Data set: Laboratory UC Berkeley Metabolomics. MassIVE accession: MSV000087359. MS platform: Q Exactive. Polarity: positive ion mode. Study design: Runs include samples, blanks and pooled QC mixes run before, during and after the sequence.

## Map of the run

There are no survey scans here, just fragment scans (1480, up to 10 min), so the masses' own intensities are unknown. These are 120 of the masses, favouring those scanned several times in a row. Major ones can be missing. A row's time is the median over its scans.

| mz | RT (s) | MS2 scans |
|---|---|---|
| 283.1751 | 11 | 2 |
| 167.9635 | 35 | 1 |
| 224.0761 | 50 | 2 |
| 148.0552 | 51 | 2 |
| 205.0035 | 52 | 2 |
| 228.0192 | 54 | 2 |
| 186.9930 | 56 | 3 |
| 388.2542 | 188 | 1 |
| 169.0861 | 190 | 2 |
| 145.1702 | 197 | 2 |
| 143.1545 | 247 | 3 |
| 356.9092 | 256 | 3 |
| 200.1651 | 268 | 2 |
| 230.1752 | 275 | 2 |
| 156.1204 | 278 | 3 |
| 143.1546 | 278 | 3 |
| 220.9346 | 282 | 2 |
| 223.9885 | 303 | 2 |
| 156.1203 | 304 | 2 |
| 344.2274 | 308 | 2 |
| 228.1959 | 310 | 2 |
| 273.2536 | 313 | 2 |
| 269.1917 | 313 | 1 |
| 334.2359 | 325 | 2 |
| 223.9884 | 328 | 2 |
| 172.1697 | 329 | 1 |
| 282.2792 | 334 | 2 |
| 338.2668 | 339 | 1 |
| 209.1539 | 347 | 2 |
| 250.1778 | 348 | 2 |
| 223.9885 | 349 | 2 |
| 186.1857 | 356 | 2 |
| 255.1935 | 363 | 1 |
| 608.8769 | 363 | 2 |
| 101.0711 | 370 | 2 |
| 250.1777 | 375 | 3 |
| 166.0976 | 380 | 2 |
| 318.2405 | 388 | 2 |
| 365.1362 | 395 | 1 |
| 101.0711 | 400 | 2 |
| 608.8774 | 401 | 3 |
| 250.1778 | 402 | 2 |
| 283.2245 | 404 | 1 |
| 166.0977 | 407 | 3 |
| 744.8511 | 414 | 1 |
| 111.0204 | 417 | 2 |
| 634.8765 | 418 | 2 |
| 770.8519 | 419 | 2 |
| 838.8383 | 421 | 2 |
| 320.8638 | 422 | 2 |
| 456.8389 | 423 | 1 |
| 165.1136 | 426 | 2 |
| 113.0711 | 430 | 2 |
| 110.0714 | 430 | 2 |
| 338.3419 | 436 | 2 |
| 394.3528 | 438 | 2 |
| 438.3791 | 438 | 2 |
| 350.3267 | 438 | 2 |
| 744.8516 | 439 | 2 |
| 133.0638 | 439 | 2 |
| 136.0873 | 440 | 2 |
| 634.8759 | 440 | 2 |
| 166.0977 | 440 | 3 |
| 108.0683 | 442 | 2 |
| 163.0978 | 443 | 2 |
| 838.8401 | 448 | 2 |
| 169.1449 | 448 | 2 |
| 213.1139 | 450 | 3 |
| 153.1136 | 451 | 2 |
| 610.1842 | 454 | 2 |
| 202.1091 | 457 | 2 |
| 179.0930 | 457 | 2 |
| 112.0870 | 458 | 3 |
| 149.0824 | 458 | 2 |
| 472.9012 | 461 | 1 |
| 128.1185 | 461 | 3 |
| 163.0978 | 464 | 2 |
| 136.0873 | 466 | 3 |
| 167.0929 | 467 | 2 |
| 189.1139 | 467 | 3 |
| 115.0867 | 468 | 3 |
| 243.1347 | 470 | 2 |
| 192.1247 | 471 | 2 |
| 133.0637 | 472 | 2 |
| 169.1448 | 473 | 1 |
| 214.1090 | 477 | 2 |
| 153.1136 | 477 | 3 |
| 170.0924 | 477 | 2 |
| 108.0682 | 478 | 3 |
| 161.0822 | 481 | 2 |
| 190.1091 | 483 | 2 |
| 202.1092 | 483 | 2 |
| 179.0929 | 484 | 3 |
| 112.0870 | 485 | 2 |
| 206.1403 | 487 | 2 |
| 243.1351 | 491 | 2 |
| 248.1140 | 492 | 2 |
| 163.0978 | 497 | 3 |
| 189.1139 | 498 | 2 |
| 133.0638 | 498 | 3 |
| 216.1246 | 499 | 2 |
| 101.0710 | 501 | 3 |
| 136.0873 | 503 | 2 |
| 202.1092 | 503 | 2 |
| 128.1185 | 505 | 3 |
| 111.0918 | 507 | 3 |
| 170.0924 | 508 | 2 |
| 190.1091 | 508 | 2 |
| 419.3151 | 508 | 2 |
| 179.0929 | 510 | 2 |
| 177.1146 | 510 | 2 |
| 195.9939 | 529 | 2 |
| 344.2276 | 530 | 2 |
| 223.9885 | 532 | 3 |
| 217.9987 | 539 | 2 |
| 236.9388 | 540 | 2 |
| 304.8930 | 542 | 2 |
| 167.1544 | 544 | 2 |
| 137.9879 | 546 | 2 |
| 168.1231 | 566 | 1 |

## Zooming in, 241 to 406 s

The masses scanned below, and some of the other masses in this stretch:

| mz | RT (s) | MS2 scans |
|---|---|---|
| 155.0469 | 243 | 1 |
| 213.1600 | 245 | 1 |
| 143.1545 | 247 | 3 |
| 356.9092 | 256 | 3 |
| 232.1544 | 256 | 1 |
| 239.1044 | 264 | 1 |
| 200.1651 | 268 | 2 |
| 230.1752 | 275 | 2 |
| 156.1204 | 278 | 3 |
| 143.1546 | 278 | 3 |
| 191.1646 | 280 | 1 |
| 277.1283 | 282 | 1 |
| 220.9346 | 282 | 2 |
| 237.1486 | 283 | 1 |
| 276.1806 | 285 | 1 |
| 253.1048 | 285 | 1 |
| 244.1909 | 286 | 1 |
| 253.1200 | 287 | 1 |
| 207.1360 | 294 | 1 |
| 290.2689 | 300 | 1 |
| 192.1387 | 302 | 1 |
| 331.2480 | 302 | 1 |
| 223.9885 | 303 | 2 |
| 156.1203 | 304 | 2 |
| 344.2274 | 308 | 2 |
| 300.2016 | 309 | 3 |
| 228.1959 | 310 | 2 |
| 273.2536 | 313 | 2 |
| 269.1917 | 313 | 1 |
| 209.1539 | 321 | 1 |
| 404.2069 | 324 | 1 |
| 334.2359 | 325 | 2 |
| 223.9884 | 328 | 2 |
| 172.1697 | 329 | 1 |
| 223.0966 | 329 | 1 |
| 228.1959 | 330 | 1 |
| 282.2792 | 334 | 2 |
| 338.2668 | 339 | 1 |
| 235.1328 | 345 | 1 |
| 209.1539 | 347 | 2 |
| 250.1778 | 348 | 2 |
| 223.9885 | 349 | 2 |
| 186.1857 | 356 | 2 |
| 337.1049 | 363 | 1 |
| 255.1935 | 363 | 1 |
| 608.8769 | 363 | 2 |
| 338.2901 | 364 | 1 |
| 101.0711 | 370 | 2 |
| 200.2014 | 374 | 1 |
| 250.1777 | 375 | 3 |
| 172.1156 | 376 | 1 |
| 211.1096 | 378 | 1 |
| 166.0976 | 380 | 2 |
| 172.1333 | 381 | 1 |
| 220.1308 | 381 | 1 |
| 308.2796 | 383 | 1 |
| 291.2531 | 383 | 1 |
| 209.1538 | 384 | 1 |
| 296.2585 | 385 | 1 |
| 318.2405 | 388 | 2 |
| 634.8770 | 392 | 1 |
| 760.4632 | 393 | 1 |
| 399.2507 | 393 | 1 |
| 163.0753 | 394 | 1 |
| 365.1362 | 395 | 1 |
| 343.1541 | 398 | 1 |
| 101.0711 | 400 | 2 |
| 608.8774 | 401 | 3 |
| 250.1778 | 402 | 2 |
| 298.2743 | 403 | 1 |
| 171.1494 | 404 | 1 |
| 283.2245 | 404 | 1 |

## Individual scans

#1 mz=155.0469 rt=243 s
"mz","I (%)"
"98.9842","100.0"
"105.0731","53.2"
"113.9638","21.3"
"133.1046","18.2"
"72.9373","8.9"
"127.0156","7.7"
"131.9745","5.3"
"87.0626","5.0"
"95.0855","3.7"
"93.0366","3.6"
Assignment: The ion is C4H12O4P+. Class: Organic phosphoric acids and derivatives. Possibly formed in the source.

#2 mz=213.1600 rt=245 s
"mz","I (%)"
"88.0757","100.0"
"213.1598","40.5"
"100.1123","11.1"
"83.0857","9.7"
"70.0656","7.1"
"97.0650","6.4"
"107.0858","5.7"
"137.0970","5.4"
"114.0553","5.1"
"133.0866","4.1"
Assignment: Peaks explained: 100.1123 C6H14N+, 88.0757 C4H10NO+, 83.0857 C6H11+. Likely formula C11H20N2O2 ([M+H]+, ion C11H21N2O2+).

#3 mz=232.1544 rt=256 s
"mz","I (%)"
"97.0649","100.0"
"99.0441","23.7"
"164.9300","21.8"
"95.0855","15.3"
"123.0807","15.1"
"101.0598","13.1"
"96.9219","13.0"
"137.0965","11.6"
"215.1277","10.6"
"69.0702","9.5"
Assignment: Likely formula C11H18O4 ([M+NH4]+, ion C11H22NO4+).

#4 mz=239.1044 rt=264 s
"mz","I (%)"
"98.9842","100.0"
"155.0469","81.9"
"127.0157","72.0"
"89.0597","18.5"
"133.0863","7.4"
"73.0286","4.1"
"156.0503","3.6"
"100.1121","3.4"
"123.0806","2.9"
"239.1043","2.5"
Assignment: Likely formula C9H19O5P ([M+H]+, ion C9H20O5P+). Class: Organic phosphoric acids and derivatives.
Chance of each structure for C9H19O5P [M+H]+: 0.13 CCOP(=O)(OCC)OCC=C(C)CO (in silico); 0.87 other

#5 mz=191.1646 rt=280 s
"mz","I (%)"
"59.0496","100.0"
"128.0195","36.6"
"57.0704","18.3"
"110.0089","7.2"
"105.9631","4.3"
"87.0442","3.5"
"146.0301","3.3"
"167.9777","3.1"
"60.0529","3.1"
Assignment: Assigned product ions: 59.0496 C3H7O+, 57.0704 C4H9+. Likely formula C10H22O3 ([M+H]+, ion C10H23O3+). Class: Organooxygen compounds.
Chance of each structure for C10H22O3 [M+H]+: 0.27 1-(1-butoxypropan-2-yloxy)propan-2-ol, CCCCOCC(C)OCC(C)O; 0.05 2-(2-butoxypropoxy)propan-1-ol, CCCCOC(C)COC(C)CO; 0.03 3-(3-butoxypropoxy)propan-1-ol, CCCCOCCCOCCCO (in silico); 0.03 1-(2-butoxypropoxy)propan-2-ol, CCCCOC(C)COCC(C)O; 0.62 other

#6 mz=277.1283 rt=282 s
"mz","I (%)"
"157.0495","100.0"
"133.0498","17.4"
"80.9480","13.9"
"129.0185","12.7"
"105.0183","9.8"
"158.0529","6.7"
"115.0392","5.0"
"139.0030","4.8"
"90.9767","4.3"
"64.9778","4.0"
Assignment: C12H20O7, seen as [M+H]+; assigned to Triethyl citrate, CCOC(=O)CC(O)(CC(=O)OCC)C(=O)OCC. Class: Carboxylic acids and derivatives.
Chance of each structure for C12H20O7 [M+H]+: 0.92 Triethyl citrate, CCOC(=O)CC(O)(CC(=O)OCC)C(=O)OCC; 0.08 other

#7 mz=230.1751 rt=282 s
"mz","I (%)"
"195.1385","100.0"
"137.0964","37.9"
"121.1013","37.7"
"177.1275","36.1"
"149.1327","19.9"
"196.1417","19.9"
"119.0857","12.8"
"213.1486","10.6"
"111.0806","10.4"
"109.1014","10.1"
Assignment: Peaks explained: 195.1385 C12H19O2+, 137.0964 C9H13O+. Likely formula C12H20O3 ([M+NH4]+, ion C12H24NO3+). Class: Lactones.

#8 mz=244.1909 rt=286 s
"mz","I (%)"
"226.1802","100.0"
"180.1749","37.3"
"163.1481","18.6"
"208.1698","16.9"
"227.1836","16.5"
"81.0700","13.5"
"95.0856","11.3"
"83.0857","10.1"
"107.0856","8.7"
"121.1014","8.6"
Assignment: Peaks explained: 226.1802 C13H24NO2+, 180.1749 C12H22N+. Likely formula C13H25NO3 ([M+H]+, ion C13H26NO3+). Class: Fatty Acyls.
Chance of each structure for C13H25NO3 [M+H]+: 0.21 13-amino-13-oxotridecanoic acid, NC(=O)CCCCCCCCCCCC(=O)O (in silico); 0.79 other

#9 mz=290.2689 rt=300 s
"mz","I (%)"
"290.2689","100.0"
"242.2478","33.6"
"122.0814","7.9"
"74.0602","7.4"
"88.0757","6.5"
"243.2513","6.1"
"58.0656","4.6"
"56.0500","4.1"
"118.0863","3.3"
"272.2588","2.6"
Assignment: The ion is C16H36NO3+. Class: Organonitrogen compounds.

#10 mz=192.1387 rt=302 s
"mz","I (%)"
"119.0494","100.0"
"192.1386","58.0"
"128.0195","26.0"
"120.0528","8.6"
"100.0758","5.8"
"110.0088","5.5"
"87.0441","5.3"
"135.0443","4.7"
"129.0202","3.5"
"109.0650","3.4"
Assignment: The ion is C12H18NO+. Class: Benzene and substituted derivatives.

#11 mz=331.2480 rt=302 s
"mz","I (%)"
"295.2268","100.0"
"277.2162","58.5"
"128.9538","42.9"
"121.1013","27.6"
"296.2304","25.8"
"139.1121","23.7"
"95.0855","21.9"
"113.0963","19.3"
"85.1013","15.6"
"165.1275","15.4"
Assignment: Assigned ions: 295.2268 C18H31O3+, 277.2162 C18H29O2+, 121.1013 C9H13+. Likely formula C18H34O5 ([M+H]+, ion C18H35O5+).

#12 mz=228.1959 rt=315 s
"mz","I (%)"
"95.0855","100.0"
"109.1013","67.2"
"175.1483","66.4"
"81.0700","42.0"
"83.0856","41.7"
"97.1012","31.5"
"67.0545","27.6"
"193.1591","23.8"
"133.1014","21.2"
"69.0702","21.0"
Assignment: Assigned product ions: 175.1483 C13H19+, 109.1013 C8H13+, 97.1012 C7H13+, 95.0855 C7H11+, 83.0856 C6H11+, 81.0700 C6H9+. The ion is C13H26NO2+. Class: Fatty Acyls.

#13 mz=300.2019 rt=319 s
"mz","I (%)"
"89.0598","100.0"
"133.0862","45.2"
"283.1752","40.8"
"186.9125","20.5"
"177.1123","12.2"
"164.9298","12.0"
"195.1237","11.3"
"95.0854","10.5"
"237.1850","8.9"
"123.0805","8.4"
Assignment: C12H26O7, seen as [M+NH4]+; assigned to Hexaethylene glycol, OCCOCCOCCOCCOCCOCCO. Class: Organooxygen compounds.
Chance of each structure for C12H26O7 [M+NH4]+: 0.92 Hexaethylene glycol, OCCOCCOCCOCCOCCOCCO; 0.08 other

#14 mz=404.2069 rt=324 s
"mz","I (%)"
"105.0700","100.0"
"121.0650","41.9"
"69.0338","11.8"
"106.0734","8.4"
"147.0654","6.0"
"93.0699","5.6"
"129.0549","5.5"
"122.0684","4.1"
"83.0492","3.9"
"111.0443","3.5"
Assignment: Assigned ions: 147.0654 C6H11O4+, 129.0549 C6H9O3+, 121.0650 C8H9O+, 105.0700 C8H9+, 93.0699 C7H9+, 69.0338 C4H5O+. Likely formula C22H26O6 ([M+NH4]+, ion C22H30NO6+).
Chance of each structure for C22H26O6 [M+NH4]+: 0.47 Cc1ccc(C2OC3COC(c4ccc(C)cc4)OC3C(C(O)CO)O2)cc1; 0.09 Cc1ccc(C2OCC(C(O)C(O)C3COC(c4ccc(C)cc4)O3)O2)cc1; 0.04 Cc1ccccc1C1OC2COC(c3ccccc3C)OC2C(C(O)CO)O1; 0.03 Cc1ccc(C2OCC(C3OC(c4ccc(C)cc4)OC3C(O)CO)O2)cc1; 0.37 other

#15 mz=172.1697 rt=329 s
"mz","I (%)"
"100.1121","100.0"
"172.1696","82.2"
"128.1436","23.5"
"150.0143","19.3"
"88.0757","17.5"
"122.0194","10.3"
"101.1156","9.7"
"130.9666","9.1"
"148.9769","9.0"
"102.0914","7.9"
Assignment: Likely formula C10H21NO ([M+H]+, ion C10H22NO+).
Chance of each structure for C10H21NO [M+H]+: 0.08 N,N-Dimethyloctanamide, CCCCCCCC(=O)N(C)C; 0.05 N-pentylpentanamide, CCCCCNC(=O)CCCC; 0.05 Decanamide, CCCCCCCCCC(N)=O; 0.82 other

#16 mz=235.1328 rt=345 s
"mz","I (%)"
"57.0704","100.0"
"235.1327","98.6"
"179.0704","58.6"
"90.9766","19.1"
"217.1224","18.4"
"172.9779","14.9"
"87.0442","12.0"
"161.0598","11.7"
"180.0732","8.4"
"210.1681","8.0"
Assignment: Peaks explained: 217.1224 C14H17O2+, 179.0704 C10H11O3+, 57.0704 C4H9+. The ion is C14H19O3+.

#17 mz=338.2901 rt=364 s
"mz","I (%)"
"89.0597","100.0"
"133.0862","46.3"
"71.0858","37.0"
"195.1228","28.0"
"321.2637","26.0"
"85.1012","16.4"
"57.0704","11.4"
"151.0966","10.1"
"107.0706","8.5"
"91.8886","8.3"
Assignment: Likely formula C17H36O5 ([M+NH4]+, ion C17H40NO5+). Class: Organooxygen compounds.
Chance of each structure for C17H36O5 [M+NH4]+: 0.29 2-[2-[2-(2-nonoxyethoxy)ethoxy]ethoxy]ethanol, CCCCCCCCCOCCOCCOCCOCCO; 0.18 2-[2-[2-[2-(7-methyloctoxy)ethoxy]ethoxy]ethoxy]ethanol, CC(C)CCCCCCOCCOCCOCCOCCO; 0.09 2-[2-[2-[2-(6-methyloctoxy)ethoxy]ethoxy]ethoxy]ethanol, CCC(C)CCCCCOCCOCCOCCOCCO; 0.44 other

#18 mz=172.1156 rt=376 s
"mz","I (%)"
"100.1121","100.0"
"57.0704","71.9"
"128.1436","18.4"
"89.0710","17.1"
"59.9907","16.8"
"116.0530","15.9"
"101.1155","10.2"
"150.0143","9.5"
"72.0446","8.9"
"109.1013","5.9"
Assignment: Assigned ions: 128.1436 C8H18N+, 116.0530 C5H10NS+, 109.1013 C8H13+, 100.1121 C6H14N+, 59.9907 CH2NS+, 57.0704 C4H9+. The ion is C9H18NS+. Class: Isothiocyanates. Possibly formed in the source.

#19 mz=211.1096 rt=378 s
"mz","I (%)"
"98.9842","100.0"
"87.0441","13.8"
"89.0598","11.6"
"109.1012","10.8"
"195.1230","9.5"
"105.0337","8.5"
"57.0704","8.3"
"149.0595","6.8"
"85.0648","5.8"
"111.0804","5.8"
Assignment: Likely formula C8H19O4P ([M+H]+, ion C8H20O4P+). Class: Organic phosphoric acids and derivatives.
Chance of each structure for C8H19O4P [M+H]+: 0.29 Di-n-butyl phosphate, CCCCOP(=O)(O)OCCCC; 0.04 2-Ethylhexyl dihydrogen phosphate, CCCCC(CC)COP(=O)(O)O; 0.03 Octyl dihydrogen phosphate, CCCCCCCCOP(=O)(O)O; 0.64 other

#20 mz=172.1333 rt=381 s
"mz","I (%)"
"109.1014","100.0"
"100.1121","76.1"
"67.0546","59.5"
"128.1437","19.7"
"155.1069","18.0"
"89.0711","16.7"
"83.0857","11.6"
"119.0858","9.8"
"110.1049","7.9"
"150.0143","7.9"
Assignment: The ion is C9H18NO2+.

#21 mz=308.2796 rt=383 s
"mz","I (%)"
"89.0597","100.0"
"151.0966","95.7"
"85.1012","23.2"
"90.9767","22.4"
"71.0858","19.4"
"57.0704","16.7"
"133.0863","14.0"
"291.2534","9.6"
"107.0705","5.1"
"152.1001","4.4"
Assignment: Likely formula C16H34O4 ([M+NH4]+, ion C16H38NO4+). Class: Organooxygen compounds.
Chance of each structure for C16H34O4 [M+NH4]+: 0.49 2-[2-(2-decoxyethoxy)ethoxy]ethanol, CCCCCCCCCCOCCOCCOCCO; 0.14 2-[2-[2-(8-methylnonoxy)ethoxy]ethoxy]ethanol, CC(C)CCCCCCCOCCOCCOCCO; 0.06 2-[2-[2-(3-methylnonoxy)ethoxy]ethoxy]ethanol, CCCCCCC(C)CCOCCOCCOCCO; 0.04 2-[2-[2-(7-methylnonoxy)ethoxy]ethoxy]ethanol, CCC(C)CCCCCCOCCOCCOCCO; 0.27 other

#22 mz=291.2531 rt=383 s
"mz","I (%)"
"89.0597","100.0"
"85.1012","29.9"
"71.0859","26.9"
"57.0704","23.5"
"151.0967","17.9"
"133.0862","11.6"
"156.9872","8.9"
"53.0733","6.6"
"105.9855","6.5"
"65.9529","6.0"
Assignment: Elutes with scan 21, and together they fit one molecule, C16H34O4, as [M+NH4]+ there and [M+H]+ here. Fragments: 85.1012 C6H13+, 71.0859 C5H11+. [M+H]+ of C16H34O4; probably 2-[2-(2-decoxyethoxy)ethoxy]ethanol, CCCCCCCCCCOCCOCCOCCO or a near isomer. Class: Organooxygen compounds.

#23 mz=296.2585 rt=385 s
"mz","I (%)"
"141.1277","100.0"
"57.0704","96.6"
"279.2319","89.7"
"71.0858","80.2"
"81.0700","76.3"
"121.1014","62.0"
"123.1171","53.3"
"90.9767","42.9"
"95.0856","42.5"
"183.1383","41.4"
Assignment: The ion is C18H34NO2+.

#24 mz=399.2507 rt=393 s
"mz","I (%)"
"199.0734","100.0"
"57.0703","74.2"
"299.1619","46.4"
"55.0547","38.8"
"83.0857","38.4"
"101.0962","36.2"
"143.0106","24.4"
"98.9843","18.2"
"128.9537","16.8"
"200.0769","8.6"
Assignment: Peaks explained: 299.1619 C12H28O6P+, 199.0734 C6H16O5P+, 101.0962 C6H13O+, 83.0857 C6H11+, 57.0703 C4H9+, 55.0547 C4H7+. C18H39O7P, seen as [M+H]+; assigned to Tri(butoxyethyl)phosphate, CCCCOCCOP(=O)(OCCOCCCC)OCCOCCCC. Class: Organic phosphoric acids and derivatives.
Chance of each structure for C18H39O7P [M+H]+: 0.96 Tri(butoxyethyl)phosphate, CCCCOCCOP(=O)(OCCOCCCC)OCCOCCCC; 0.04 other

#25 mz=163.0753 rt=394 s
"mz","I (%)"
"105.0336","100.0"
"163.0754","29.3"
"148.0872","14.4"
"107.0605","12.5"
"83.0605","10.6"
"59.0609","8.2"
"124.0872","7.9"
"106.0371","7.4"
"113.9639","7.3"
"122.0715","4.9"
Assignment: The ion is C10H11O2+. Possibly formed in the source.

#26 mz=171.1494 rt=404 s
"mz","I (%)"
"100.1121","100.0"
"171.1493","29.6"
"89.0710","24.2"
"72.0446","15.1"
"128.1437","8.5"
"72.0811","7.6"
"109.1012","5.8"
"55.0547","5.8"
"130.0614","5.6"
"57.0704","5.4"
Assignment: Fragments: 128.1437 C8H18N+, 109.1012 C8H13+, 100.1121 C6H14N+, 89.0710 C3H9N2O+, 72.0811 C4H10N+, 72.0446 C3H6NO+. Likely formula C9H18N2O ([M+H]+, ion C9H19N2O+).
Chance of each structure for C9H18N2O [M+H]+: 0.04 3-amino-N-cyclohexylpropanamide, NCCC(=O)NC1CCCCC1; 0.04 1-Cyclohexyl-3-ethylurea, CCNC(=O)NC1CCCCC1; 0.03 2-amino-N-cyclohexylpropanamide, CC(N)C(=O)NC1CCCCC1; 0.89 other

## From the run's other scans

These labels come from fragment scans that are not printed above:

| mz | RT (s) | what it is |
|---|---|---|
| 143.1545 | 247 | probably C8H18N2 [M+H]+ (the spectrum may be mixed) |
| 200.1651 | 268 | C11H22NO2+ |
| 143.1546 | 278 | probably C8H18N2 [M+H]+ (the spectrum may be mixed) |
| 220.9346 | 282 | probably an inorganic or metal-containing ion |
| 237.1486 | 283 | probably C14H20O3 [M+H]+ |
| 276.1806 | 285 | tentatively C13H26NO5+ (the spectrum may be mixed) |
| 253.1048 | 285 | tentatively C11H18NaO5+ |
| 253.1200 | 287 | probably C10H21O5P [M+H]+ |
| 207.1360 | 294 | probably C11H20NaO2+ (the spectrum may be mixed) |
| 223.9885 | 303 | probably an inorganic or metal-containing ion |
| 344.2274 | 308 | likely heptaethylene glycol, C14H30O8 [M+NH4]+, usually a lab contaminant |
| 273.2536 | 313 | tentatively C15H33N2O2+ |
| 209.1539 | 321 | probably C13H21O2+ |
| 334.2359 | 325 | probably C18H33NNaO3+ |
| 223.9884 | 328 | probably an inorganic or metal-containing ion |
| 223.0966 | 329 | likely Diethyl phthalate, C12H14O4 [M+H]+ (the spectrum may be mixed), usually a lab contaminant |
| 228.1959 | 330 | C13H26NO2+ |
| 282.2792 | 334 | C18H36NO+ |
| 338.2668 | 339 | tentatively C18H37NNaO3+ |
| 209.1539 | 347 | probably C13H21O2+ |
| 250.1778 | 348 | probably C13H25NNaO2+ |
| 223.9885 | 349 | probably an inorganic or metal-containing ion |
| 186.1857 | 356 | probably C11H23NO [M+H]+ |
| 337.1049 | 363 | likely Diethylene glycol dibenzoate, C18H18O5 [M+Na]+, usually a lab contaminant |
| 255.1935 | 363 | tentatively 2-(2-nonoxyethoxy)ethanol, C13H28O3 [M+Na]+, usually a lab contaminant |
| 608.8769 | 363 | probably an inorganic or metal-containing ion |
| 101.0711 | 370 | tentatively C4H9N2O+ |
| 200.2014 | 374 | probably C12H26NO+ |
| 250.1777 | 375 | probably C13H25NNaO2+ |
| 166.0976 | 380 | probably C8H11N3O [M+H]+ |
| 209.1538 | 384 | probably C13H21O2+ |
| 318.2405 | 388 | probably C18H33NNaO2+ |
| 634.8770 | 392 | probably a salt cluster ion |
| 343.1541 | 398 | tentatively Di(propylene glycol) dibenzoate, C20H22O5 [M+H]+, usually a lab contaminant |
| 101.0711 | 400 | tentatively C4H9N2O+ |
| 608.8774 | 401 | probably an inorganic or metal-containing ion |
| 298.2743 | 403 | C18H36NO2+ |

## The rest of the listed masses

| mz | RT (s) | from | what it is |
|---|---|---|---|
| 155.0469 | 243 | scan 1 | C4H12O4P+ |
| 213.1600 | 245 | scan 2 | probably C11H20N2O2 [M+H]+ |
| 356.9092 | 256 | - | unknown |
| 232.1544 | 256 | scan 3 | probably C11H18O4 [M+NH4]+ |
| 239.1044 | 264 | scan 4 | probably C9H19O5P [M+H]+ |
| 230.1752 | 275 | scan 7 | probably C12H20O3 [M+NH4]+ |
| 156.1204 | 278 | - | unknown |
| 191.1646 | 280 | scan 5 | probably C10H22O3 [M+H]+ |
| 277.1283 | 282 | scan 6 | Triethyl citrate, C12H20O7 [M+H]+, usually a lab contaminant |
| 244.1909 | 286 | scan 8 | probably C13H25NO3 [M+H]+ |
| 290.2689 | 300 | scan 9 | C16H36NO3+ |
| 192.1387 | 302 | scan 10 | C12H18NO+ |
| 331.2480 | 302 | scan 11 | probably C18H34O5 [M+H]+ |
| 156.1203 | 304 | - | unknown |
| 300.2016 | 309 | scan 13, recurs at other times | Hexaethylene glycol, C12H26O7 [M+NH4]+, usually a lab contaminant (perhaps background, or a peak's tail) |
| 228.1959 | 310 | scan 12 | C13H26NO2+ |
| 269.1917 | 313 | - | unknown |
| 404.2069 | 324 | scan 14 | probably C22H26O6 [M+NH4]+ |
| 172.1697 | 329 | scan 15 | probably C10H21NO [M+H]+ |
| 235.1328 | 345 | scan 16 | C14H19O3+ |
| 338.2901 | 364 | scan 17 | probably C17H36O5 [M+NH4]+ |
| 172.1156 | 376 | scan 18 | C9H18NS+ |
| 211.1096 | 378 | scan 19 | probably C8H19O4P [M+H]+ |
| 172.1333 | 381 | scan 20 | C9H18NO2+ |
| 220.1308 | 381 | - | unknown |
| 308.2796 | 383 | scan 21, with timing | probably [M+NH4]+ of the molecule that gives 291.2531 (likely 2-[2-(2-decoxyethoxy)ethoxy]ethanol or an isomer), usually a lab contaminant |
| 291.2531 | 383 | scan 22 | likely 2-[2-(2-decoxyethoxy)ethoxy]ethanol or an isomer, C16H34O4 [M+H]+, usually a lab contaminant |
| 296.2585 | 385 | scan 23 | C18H34NO2+ |
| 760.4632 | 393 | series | probably a PEG-type polymer or detergent, in a series with steps of C2H4O |
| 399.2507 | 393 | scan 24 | Tri(butoxyethyl)phosphate, C18H39O7P [M+H]+, usually a lab contaminant |
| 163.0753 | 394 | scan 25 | C10H11O2+ |
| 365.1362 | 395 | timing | probably [M+Na]+ of the molecule that gives 343.1541 (tentatively Di(propylene glycol) dibenzoate), usually a lab contaminant |
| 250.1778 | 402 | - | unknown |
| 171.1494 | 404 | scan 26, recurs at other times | probably C9H18N2O [M+H]+ (perhaps background, or a peak's tail) |
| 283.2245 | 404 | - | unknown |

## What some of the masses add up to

- At 383 s, 2 masses probably come from one molecule, likely 2-[2-(2-decoxyethoxy)ethoxy]ethanol or an isomer (C16H34O4), usually a lab contaminant: 291.2531 [M+H]+ and 308.2796 [M+NH4]+.
- At 398 s, 2 masses probably come from one molecule, tentatively Di(propylene glycol) dibenzoate (C20H22O5), usually a lab contaminant: 343.1541 [M+H]+ and 365.1362 [M+Na]+.